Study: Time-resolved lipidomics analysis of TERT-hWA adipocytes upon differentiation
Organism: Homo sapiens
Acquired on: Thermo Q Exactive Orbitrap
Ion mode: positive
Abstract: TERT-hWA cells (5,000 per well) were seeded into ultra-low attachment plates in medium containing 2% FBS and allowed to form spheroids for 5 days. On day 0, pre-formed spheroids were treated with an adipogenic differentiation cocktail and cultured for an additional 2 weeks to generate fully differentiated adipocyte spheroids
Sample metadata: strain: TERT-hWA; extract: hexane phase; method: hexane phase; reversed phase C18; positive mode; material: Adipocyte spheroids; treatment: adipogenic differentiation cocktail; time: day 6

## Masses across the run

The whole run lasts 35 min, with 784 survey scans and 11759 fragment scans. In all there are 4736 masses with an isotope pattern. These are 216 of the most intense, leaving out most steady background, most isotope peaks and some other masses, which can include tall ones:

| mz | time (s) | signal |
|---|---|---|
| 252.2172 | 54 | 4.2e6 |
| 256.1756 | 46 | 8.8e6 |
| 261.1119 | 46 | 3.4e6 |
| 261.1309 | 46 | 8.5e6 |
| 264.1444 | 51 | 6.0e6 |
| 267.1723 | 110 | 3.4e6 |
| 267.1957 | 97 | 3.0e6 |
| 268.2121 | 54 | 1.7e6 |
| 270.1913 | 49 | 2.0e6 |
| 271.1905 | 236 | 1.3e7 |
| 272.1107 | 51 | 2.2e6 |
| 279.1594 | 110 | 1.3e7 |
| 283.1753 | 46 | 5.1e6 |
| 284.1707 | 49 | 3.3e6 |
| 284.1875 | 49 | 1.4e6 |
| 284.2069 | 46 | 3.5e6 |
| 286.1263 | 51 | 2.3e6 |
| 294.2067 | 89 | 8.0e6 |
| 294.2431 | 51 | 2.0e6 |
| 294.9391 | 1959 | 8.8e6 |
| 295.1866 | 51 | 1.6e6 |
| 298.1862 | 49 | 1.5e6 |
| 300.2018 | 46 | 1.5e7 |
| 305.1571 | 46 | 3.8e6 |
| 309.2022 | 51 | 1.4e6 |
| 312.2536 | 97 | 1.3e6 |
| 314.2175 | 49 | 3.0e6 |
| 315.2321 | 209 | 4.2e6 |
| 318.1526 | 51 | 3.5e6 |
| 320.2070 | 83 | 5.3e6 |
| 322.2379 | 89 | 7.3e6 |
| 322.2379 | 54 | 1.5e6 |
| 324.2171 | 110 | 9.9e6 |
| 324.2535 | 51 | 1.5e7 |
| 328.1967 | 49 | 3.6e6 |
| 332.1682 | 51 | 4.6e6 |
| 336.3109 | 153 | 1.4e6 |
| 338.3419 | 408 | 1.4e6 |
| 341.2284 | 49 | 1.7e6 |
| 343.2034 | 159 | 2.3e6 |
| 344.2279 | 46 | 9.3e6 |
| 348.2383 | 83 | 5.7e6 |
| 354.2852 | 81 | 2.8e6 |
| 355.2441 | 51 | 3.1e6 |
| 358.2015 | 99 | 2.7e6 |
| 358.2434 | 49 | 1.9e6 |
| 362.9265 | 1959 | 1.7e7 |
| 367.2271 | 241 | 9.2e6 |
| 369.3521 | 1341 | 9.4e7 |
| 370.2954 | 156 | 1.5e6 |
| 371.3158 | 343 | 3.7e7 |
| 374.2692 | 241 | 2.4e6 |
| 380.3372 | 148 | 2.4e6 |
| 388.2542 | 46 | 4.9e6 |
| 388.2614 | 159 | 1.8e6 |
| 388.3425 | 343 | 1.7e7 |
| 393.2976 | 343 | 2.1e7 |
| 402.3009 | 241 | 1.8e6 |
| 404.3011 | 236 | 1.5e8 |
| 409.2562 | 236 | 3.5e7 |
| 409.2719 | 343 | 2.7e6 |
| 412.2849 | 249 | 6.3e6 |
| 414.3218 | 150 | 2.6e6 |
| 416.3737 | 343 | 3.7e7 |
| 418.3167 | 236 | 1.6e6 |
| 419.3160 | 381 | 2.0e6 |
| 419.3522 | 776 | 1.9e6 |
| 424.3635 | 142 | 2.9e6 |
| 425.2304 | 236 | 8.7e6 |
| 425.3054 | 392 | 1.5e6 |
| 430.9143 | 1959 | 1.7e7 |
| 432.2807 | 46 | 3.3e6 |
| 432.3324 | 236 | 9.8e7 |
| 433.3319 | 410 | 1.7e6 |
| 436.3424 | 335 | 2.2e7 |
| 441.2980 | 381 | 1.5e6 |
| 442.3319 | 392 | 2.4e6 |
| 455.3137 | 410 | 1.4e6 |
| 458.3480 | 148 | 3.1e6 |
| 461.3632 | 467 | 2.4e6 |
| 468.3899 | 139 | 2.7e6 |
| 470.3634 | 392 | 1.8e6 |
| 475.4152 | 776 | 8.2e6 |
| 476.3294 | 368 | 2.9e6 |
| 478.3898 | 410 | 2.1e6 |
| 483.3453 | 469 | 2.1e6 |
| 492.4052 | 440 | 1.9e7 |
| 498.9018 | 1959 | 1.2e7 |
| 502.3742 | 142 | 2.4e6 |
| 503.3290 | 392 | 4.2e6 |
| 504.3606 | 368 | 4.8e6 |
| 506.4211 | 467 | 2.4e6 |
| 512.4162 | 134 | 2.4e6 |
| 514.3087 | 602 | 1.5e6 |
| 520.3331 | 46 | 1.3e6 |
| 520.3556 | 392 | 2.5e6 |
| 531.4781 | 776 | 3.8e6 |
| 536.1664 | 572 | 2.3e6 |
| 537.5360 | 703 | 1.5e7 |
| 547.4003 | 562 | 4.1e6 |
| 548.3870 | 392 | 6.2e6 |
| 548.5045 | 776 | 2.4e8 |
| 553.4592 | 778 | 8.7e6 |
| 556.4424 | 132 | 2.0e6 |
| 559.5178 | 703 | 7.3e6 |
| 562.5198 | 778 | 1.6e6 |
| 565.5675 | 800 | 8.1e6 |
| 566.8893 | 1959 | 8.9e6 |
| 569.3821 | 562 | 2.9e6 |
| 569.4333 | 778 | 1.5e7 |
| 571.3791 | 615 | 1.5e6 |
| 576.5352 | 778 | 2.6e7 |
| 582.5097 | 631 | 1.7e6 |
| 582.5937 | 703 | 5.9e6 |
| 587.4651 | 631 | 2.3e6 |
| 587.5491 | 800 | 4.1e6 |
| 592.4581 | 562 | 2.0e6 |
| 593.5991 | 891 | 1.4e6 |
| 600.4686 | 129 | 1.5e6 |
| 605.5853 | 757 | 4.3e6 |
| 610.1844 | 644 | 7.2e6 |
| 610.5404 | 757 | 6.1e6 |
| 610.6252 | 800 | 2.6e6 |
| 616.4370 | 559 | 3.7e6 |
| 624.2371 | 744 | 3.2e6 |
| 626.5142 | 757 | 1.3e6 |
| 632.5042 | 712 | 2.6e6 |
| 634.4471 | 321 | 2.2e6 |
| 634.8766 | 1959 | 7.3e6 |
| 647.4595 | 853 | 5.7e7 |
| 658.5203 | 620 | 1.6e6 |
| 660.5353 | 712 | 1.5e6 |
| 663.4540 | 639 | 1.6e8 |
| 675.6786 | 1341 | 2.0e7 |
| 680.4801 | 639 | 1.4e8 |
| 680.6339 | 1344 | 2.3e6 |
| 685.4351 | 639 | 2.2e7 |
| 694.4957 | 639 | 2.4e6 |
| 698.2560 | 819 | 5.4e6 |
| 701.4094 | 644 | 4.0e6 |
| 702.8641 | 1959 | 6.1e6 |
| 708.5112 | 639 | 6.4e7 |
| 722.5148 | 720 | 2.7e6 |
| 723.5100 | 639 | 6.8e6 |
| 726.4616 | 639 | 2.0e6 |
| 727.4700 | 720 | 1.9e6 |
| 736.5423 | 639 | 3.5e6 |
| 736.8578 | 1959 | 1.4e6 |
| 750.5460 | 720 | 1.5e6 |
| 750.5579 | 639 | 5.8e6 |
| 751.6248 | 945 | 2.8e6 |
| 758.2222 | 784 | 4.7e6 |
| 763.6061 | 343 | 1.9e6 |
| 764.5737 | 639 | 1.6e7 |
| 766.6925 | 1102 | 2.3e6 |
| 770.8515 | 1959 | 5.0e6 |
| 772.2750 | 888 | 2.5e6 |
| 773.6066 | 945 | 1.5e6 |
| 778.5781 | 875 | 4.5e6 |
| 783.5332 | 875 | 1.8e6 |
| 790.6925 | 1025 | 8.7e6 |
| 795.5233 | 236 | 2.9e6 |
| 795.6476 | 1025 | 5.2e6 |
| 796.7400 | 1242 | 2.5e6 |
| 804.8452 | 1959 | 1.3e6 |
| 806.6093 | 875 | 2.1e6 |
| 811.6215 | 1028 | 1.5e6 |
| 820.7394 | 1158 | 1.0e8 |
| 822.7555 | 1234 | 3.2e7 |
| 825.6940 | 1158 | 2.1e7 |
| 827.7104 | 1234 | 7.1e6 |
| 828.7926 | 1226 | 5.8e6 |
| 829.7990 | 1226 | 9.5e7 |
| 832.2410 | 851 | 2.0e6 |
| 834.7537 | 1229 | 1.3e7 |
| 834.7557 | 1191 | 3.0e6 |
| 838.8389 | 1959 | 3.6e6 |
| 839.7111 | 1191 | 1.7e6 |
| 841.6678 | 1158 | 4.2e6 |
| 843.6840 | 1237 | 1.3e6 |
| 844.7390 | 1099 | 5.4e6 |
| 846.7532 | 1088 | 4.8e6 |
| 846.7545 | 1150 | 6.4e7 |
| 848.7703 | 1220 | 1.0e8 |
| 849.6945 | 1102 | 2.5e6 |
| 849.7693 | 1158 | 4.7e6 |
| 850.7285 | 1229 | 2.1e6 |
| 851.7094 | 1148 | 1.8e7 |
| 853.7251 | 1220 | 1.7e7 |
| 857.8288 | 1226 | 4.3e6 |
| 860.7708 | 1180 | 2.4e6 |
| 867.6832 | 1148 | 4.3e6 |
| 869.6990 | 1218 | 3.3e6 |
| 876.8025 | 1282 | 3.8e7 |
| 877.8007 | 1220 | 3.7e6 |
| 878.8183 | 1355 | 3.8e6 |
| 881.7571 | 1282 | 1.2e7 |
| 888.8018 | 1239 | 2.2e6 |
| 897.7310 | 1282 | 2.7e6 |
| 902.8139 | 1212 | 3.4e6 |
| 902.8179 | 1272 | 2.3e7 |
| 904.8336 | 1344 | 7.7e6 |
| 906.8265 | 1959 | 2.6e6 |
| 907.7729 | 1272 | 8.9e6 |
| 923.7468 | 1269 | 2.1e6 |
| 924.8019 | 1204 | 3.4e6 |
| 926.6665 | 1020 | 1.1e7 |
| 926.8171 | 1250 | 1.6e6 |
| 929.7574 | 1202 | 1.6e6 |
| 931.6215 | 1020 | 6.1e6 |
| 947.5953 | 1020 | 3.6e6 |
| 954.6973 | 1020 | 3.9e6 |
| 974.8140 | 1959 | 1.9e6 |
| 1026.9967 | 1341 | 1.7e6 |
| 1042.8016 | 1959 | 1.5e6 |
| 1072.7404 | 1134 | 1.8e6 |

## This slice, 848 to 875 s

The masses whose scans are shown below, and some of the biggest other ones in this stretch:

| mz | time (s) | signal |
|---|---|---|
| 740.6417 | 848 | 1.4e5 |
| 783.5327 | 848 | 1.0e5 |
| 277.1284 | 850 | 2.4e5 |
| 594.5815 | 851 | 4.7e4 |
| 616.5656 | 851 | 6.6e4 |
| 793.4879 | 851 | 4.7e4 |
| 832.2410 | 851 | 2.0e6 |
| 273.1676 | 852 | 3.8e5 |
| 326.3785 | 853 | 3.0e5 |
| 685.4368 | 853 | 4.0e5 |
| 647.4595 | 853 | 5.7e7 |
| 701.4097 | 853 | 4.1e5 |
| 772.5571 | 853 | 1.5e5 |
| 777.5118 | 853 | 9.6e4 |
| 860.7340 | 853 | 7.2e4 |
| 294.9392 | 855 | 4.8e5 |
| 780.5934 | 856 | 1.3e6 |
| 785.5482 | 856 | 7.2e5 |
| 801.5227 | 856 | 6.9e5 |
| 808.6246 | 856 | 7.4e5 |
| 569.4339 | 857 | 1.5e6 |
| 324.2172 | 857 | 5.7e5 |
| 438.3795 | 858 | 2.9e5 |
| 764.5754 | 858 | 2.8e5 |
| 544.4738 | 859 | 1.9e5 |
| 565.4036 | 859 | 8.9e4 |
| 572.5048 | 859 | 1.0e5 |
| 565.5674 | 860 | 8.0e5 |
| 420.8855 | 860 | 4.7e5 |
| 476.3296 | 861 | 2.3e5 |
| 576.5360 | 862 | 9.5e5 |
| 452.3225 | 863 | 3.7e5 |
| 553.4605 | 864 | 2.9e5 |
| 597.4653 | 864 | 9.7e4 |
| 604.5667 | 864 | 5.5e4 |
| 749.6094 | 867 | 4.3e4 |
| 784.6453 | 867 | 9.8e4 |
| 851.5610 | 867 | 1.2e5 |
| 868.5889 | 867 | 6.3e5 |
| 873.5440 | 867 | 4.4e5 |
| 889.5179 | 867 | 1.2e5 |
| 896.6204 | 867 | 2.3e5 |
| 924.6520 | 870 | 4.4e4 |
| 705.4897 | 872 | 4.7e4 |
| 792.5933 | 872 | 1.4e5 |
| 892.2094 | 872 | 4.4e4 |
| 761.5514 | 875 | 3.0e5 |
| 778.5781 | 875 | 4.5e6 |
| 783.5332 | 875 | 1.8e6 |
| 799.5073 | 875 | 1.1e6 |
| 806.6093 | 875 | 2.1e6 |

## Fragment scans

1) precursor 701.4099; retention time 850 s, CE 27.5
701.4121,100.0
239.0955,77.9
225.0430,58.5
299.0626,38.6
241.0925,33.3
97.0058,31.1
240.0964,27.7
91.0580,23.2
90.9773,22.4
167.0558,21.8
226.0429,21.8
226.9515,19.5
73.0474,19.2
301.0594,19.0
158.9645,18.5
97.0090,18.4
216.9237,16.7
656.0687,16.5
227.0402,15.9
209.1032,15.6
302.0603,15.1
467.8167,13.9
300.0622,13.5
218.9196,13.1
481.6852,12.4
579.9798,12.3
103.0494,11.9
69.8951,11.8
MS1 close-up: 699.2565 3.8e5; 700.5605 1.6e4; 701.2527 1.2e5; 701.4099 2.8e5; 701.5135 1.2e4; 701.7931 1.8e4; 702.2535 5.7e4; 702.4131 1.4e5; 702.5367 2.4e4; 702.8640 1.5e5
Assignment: Tentative composition C42H63KO4P+. Another ion of the same compound would help confirm this. Much of the strong signal is not assigned to this ion.

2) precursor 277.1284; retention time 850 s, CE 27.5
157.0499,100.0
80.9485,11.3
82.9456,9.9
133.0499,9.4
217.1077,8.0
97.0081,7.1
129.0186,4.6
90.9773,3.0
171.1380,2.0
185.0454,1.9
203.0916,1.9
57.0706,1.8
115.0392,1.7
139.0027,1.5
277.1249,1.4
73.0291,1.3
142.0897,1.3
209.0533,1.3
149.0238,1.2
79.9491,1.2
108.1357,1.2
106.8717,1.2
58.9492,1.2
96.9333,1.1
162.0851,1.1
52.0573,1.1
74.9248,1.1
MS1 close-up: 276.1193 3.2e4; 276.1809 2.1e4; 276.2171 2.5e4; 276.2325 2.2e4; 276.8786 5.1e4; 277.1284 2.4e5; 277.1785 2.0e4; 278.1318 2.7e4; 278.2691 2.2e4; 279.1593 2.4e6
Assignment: [M+H]+ of C12H20O7, probably Triethyl citrate, CCOC(=O)CC(O)(CC(=O)OCC)C(=O)OCC. Confidence 0.87.
Structure candidates for C12H20O7 [M+H]+, most likely first: Triethyl citrate, CCOC(=O)CC(O)(CC(=O)OCC)C(=O)OCC, p=87% | none of these, p=13%
Peak assignments: 217.1077: C10H17O5+ loss of C2H4O2 | 157.0499: C7H9O4+ | 133.0499: C5H9O4+ | 129.0186: C5H5O4+

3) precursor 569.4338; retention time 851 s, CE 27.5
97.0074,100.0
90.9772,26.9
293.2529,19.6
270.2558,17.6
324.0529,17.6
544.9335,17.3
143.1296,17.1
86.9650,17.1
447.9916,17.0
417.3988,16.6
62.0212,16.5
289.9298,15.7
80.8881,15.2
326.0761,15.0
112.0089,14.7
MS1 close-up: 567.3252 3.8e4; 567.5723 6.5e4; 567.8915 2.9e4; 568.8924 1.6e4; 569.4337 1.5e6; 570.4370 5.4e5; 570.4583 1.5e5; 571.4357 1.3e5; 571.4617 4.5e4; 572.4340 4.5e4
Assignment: Composition C35H62KO3+; not identified further. Another ion of the same compound would help confirm this. Much of the strong signal is not assigned to this ion.

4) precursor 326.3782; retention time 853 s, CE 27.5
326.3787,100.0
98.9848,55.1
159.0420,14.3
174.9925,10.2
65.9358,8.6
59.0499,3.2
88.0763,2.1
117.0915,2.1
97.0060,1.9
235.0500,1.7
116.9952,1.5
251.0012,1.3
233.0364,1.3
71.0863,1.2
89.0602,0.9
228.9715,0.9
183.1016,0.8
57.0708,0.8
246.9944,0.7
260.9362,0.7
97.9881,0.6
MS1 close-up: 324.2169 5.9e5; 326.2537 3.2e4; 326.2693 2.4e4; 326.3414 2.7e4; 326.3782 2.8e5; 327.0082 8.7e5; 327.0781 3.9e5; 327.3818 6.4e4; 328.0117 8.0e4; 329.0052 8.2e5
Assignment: Tentative composition C22H48N+.

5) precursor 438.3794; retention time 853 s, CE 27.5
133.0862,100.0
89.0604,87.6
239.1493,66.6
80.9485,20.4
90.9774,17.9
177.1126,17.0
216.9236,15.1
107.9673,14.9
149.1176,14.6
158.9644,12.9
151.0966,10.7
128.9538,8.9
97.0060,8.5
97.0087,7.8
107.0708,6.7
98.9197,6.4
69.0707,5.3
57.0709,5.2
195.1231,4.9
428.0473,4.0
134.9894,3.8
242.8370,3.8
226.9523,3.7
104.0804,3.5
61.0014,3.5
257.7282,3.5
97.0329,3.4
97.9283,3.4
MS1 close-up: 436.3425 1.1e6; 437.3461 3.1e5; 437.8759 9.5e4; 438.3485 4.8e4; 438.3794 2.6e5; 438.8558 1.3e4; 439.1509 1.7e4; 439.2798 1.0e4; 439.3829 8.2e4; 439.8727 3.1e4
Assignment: Likely formula C23H48O6 ([M+NH4]+, ion C23H52NO6+). Confidence 0.89. Class: Organooxygen compounds.
Peak assignments: 239.1493: C10H23O6+ | 195.1231: C8H19O5+ | 151.0966: C6H15O4+ | 149.1176: C7H17O3+ | 107.0708: C4H11O3+ | 69.0707: C5H9+ | 57.0709: C4H9+

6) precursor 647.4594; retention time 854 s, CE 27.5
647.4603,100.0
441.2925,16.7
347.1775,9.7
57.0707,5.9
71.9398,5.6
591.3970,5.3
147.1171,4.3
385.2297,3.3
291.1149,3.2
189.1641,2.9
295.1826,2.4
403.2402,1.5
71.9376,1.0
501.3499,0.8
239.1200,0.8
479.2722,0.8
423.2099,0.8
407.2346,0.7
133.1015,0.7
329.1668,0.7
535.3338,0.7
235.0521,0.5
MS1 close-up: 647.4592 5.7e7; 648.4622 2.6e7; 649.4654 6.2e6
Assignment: Tentatively Irgafos 168, CC(C)(C)c1ccc(OP(Oc2ccc(C(C)(C)C)cc2C(C)(C)C)Oc2ccc(C(C)(C)C)cc2C(C)(C)C)c(C(C)(C)C)c1 (C42H63O3P, [M+H]+). Confidence 0.61.
Structure candidates for C42H63O3P [M+H]+, most likely first: Irgafos 168, CC(C)(C)c1ccc(OP(Oc2ccc(C(C)(C)C)cc2C(C)(C)C)Oc2ccc(C(C)(C)C)cc2C(C)(C)C)c(C(C)(C)C)c1, p=61% | tris(3,5-ditert-butylphenyl) phosphite, CC(C)(C)c1cc(OP(Oc2cc(C(C)(C)C)cc(C(C)(C)C)c2)Oc2cc(C(C)(C)C)cc(C(C)(C)C)c2)cc(C(C)(C)C)c1, p=7% | none of these, p=32%
Peak assignments: 647.4603: precursor | 591.3970: C38H56O3P+ loss of C4H8 | 501.3499: C31H50O3P+ | 479.2722: C30H40O3P+ | 423.2099: C26H32O3P+ | 403.2402: C24H36O3P+ | 347.1775: C20H28O3P+ | 291.1149: C16H20O3P+ | 189.1641: C14H21+ | 147.1171: C11H15+ | 133.1015: C10H13+ | 57.0707: C4H9+

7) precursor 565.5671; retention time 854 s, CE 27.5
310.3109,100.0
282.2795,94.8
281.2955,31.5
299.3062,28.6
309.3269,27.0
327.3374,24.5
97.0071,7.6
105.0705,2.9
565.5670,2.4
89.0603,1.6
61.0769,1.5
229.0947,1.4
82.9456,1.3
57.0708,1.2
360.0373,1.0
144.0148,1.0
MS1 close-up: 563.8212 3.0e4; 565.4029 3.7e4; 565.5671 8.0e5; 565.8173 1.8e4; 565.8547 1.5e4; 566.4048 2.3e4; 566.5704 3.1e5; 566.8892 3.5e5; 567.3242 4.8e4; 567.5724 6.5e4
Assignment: [M+H]+ of C36H72N2O2; probably N-[2-(hexadecanoylamino)ethyl]octadecanamide, CCCCCCCCCCCCCCCCCC(=O)NCCNC(=O)CCCCCCCCCCCCCCC or a near isomer. Confidence 0.73.
Peak assignments: 565.5670: precursor | 327.3374: C20H43N2O+ | 310.3109: C20H40NO+ | 309.3269: C20H41N2+ | 299.3062: C18H39N2O+ | 282.2795: C18H36NO+ | 281.2955: C18H37N2+

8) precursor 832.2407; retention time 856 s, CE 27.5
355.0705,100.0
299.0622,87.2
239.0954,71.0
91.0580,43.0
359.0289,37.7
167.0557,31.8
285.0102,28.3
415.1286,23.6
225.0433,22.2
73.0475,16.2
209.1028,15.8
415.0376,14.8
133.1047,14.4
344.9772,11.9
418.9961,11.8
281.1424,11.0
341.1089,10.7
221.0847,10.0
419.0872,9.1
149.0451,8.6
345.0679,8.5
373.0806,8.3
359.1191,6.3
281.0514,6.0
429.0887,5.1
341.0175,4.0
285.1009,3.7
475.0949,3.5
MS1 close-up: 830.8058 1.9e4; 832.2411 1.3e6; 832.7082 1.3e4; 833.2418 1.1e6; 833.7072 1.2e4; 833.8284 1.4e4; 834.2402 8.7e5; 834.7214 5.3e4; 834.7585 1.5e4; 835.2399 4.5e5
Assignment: Likely siloxane background ion. Confidence 0.95.

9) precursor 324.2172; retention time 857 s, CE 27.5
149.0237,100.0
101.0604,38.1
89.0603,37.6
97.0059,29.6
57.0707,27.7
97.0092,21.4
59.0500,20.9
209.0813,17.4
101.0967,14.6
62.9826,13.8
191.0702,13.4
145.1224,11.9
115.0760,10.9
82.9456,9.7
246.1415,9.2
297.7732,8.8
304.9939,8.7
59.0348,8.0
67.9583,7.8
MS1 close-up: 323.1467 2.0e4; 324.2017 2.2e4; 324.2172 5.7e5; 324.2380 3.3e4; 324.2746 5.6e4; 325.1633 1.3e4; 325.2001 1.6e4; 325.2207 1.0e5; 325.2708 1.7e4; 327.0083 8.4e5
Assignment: Likely formula C18H26O4 ([M+NH4]+, ion C18H30NO4+). Confidence 0.71. Class: Benzene and substituted derivatives.
Structure candidates for C18H26O4 [M+NH4]+, most likely first: 2-O-heptyl 1-O-propyl benzene-1,2-dicarboxylate, CCCCCCCOC(=O)c1ccccc1C(=O)OCCC, p=16% | CCCOC(=O)c1ccccc1C(=O)OC(C(C)C)C(C)C, p=6% | 4-O-heptyl 1-O-propyl benzene-1,4-dicarboxylate, CCCCCCCOC(=O)c1ccc(C(=O)OCCC)cc1, p=5% | 3-O-heptyl 1-O-propyl benzene-1,3-dicarboxylate, CCCCCCCOC(=O)c1cccc(C(=O)OCCC)c1, p=3% | none of these, p=70%
Peak assignments: 209.0813: C11H13O4+ | 149.0237: C8H5O3+ | 145.1224: C8H17O2+ | 115.0760: C6H11O2+ | 101.0967: C6H13O+ | 101.0604: C5H9O2+ | 59.0500: C3H7O+ | 57.0707: C4H9+

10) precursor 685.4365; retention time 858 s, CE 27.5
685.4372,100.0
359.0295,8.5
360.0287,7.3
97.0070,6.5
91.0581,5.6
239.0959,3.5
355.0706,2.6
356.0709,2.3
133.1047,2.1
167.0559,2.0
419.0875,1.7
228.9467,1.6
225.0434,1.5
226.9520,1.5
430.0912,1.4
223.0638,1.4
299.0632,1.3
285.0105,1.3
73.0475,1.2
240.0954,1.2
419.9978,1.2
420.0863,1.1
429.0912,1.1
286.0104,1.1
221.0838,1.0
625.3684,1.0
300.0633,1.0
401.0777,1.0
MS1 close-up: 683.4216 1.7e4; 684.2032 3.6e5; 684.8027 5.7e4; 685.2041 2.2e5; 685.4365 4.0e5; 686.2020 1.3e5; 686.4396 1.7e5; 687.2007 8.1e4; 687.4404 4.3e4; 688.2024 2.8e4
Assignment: Composition C42H63NaO4P+; not identified further. Another ion of the same compound would help confirm this.

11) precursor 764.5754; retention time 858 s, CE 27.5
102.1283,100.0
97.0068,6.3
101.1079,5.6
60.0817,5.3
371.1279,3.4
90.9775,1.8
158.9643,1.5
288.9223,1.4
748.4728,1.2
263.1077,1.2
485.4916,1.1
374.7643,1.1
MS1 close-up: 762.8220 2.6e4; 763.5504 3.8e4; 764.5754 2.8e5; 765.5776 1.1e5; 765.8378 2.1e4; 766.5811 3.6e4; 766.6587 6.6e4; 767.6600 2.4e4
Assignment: Low-mass fragments fit 102.1283 C6H16N+, 101.1079 C5H13N2+. Formula: undetermined. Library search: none.

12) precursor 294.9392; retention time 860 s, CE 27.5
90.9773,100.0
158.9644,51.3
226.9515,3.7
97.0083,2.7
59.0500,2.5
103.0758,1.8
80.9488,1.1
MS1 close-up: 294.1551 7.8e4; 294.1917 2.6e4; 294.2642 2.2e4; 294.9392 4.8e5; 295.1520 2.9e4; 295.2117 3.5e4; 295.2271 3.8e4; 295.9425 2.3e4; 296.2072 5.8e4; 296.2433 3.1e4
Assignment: Likely salt cluster ion. Confidence 0.80.

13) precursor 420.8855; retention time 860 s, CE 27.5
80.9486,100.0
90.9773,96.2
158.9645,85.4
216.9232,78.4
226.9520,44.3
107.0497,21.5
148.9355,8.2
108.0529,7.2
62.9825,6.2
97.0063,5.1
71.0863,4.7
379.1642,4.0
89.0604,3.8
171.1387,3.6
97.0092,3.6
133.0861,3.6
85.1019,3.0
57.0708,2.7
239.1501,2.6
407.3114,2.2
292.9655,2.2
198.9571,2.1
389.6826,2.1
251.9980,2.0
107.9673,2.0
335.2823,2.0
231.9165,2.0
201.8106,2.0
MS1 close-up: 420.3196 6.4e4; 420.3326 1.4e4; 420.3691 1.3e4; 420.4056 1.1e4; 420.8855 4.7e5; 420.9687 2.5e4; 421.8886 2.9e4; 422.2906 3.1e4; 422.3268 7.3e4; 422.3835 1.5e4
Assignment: Likely inorganic or metal-containing ion. Confidence 0.80.

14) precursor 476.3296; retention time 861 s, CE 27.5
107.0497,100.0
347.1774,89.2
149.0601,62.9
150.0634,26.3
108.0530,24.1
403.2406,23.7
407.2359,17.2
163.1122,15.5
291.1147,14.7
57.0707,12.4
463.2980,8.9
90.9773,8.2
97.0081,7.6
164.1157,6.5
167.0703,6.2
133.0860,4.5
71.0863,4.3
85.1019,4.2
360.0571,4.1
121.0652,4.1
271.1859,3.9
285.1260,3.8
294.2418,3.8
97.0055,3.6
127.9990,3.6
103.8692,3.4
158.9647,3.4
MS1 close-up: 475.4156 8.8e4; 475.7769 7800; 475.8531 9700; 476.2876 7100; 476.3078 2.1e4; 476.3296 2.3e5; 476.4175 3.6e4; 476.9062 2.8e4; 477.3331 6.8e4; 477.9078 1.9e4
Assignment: Low-mass fragments fit 163.1122 C11H15O+, 107.0497 C7H7O+. Ranked ion formulas (unconfirmed): C28H47NO3P+, score 0.21. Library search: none.

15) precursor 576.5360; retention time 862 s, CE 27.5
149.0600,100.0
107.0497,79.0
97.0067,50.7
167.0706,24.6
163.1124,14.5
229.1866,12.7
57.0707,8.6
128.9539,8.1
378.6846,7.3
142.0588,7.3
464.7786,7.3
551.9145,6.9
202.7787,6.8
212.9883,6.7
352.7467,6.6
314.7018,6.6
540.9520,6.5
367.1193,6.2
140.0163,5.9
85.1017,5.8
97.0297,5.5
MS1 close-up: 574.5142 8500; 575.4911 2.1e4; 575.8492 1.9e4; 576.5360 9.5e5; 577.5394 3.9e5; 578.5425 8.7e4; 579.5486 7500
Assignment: Tentative composition C37H70NO3+. This scan alone may not settle the call. Confidence 0.76.
Peak assignments: 167.0706: C9H11O3+ | 163.1124: C11H15O+ | 149.0600: C9H9O2+ | 107.0497: C7H7O+ | 97.0297: C5H5O2+ | 85.1017: C6H13+ | 57.0707: C4H9+

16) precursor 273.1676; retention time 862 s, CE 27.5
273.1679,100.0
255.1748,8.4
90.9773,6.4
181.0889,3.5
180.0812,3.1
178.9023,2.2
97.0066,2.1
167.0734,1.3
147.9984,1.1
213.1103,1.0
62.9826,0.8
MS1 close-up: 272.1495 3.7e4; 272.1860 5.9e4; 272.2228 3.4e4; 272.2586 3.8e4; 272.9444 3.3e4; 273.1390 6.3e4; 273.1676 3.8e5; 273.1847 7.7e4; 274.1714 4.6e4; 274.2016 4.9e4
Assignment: Composition C12H26NaO5+; not identified further. Another ion of the same compound would help confirm this.

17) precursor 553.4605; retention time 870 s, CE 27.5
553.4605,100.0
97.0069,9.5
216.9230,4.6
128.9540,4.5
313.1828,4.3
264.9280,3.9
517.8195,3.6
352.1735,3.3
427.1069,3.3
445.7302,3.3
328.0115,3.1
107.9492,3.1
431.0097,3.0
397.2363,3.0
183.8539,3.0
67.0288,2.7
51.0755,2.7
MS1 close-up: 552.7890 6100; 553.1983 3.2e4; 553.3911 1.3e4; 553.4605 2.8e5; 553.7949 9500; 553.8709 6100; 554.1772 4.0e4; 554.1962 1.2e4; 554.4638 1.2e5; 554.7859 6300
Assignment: Composition C35H62NaO3+; not identified further. Another ion of the same compound would help confirm this.

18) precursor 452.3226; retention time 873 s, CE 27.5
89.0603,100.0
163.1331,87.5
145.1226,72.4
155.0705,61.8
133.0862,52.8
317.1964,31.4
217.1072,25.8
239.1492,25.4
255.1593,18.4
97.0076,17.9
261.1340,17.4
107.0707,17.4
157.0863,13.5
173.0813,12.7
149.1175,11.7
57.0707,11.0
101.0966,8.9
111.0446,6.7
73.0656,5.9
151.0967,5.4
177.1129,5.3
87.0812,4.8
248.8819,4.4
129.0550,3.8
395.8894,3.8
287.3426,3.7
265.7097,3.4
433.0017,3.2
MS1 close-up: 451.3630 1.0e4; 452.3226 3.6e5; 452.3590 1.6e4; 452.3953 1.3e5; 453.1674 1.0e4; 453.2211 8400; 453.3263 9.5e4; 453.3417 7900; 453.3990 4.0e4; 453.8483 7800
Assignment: [M+NH4]+ of C22H42O8, probably Bis[2-(2-butoxyethoxy)ethyl] hexandioate, CCCCOCCOCCOC(=O)CCCCC(=O)OCCOCCOCCCC. Confidence 0.72.
Structure candidates for C22H42O8 [M+NH4]+, most likely first: Bis[2-(2-butoxyethoxy)ethyl] hexandioate, CCCCOCCOCCOC(=O)CCCCC(=O)OCCOCCOCCCC, p=72% | none of these, p=28%
Peak assignments: 239.1492: C10H23O6+ | 217.1072: C10H17O5+ | 177.1129: C8H17O4+ | 173.0813: C8H13O4+ | 163.1331: C8H19O3+ (*OCCOCCOCCCC) | 157.0863: C8H13O3+ | 155.0705: C8H11O3+ | 151.0967: C6H15O4+ | 149.1175: C7H17O3+ | 145.1226: C8H17O2+ (*CCOCCOCCCC) | 133.0862: C6H13O3+ | 111.0446: C6H7O2+ | 107.0707: C4H11O3+ | 101.0966: C6H13O+ (*CCOCCCC) | 89.0603: C4H9O2+ | 87.0812: C5H11O+ (*COCCCC) | 73.0656: C4H9O+ (*OCCCC) | 57.0707: C4H9+ (*CCCC)

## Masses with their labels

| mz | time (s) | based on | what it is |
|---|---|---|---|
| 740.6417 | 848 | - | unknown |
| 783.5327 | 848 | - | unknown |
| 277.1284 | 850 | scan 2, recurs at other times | likely Triethyl citrate, C12H20O7 [M+H]+, usually a lab contaminant (perhaps background, or a peak's tail) |
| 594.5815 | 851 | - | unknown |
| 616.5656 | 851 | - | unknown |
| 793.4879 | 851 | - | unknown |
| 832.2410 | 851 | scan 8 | probably a siloxane background ion |
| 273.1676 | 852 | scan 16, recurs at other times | probably C12H26NaO5+ (perhaps background, or a peak's tail) |
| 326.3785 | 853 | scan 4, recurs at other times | tentatively C22H48N+ (perhaps background, or a peak's tail) |
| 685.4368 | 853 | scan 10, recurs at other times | probably C42H63NaO4P+ (perhaps background, or a peak's tail) |
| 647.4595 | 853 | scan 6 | tentatively Irgafos 168, C42H63O3P [M+H]+, usually a lab contaminant |
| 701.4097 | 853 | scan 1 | tentatively C42H63KO4P+ (the spectrum may be mixed) |
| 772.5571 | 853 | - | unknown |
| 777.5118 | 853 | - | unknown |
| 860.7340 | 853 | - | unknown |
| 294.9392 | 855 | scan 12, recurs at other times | probably a salt cluster ion (perhaps background, or a peak's tail) |
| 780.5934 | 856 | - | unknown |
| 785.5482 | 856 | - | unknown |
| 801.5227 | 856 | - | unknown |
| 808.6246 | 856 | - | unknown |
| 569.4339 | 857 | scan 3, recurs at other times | probably C35H62KO3+ (the spectrum may be mixed) (perhaps background, or a peak's tail) |
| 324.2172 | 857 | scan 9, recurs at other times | probably C18H26O4 [M+NH4]+ (perhaps background, or a peak's tail) |
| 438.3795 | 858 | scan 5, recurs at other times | probably C23H48O6 [M+NH4]+ (perhaps background, or a peak's tail) |
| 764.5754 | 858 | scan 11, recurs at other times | unknown (perhaps background, or a peak's tail) |
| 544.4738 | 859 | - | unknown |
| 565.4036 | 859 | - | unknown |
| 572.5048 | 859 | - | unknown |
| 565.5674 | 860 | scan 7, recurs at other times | likely N-[2-(hexadecanoylamino)ethyl]octadecanamide or an isomer, C36H72N2O2 [M+H]+, usually a lab contaminant (perhaps background, or a peak's tail) |
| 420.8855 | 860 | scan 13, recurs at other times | probably an inorganic or metal-containing ion (perhaps background, or a peak's tail) |
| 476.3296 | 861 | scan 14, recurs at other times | unknown (perhaps background, or a peak's tail) |
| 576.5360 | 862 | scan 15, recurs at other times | tentatively C37H70NO3+ (perhaps background, or a peak's tail) |
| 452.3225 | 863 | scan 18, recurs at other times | likely Bis[2-(2-butoxyethoxy)ethyl] hexandioate, C22H42O8 [M+NH4]+, usually a lab contaminant (perhaps background, or a peak's tail) |
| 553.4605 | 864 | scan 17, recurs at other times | probably C35H62NaO3+ (perhaps background, or a peak's tail) |
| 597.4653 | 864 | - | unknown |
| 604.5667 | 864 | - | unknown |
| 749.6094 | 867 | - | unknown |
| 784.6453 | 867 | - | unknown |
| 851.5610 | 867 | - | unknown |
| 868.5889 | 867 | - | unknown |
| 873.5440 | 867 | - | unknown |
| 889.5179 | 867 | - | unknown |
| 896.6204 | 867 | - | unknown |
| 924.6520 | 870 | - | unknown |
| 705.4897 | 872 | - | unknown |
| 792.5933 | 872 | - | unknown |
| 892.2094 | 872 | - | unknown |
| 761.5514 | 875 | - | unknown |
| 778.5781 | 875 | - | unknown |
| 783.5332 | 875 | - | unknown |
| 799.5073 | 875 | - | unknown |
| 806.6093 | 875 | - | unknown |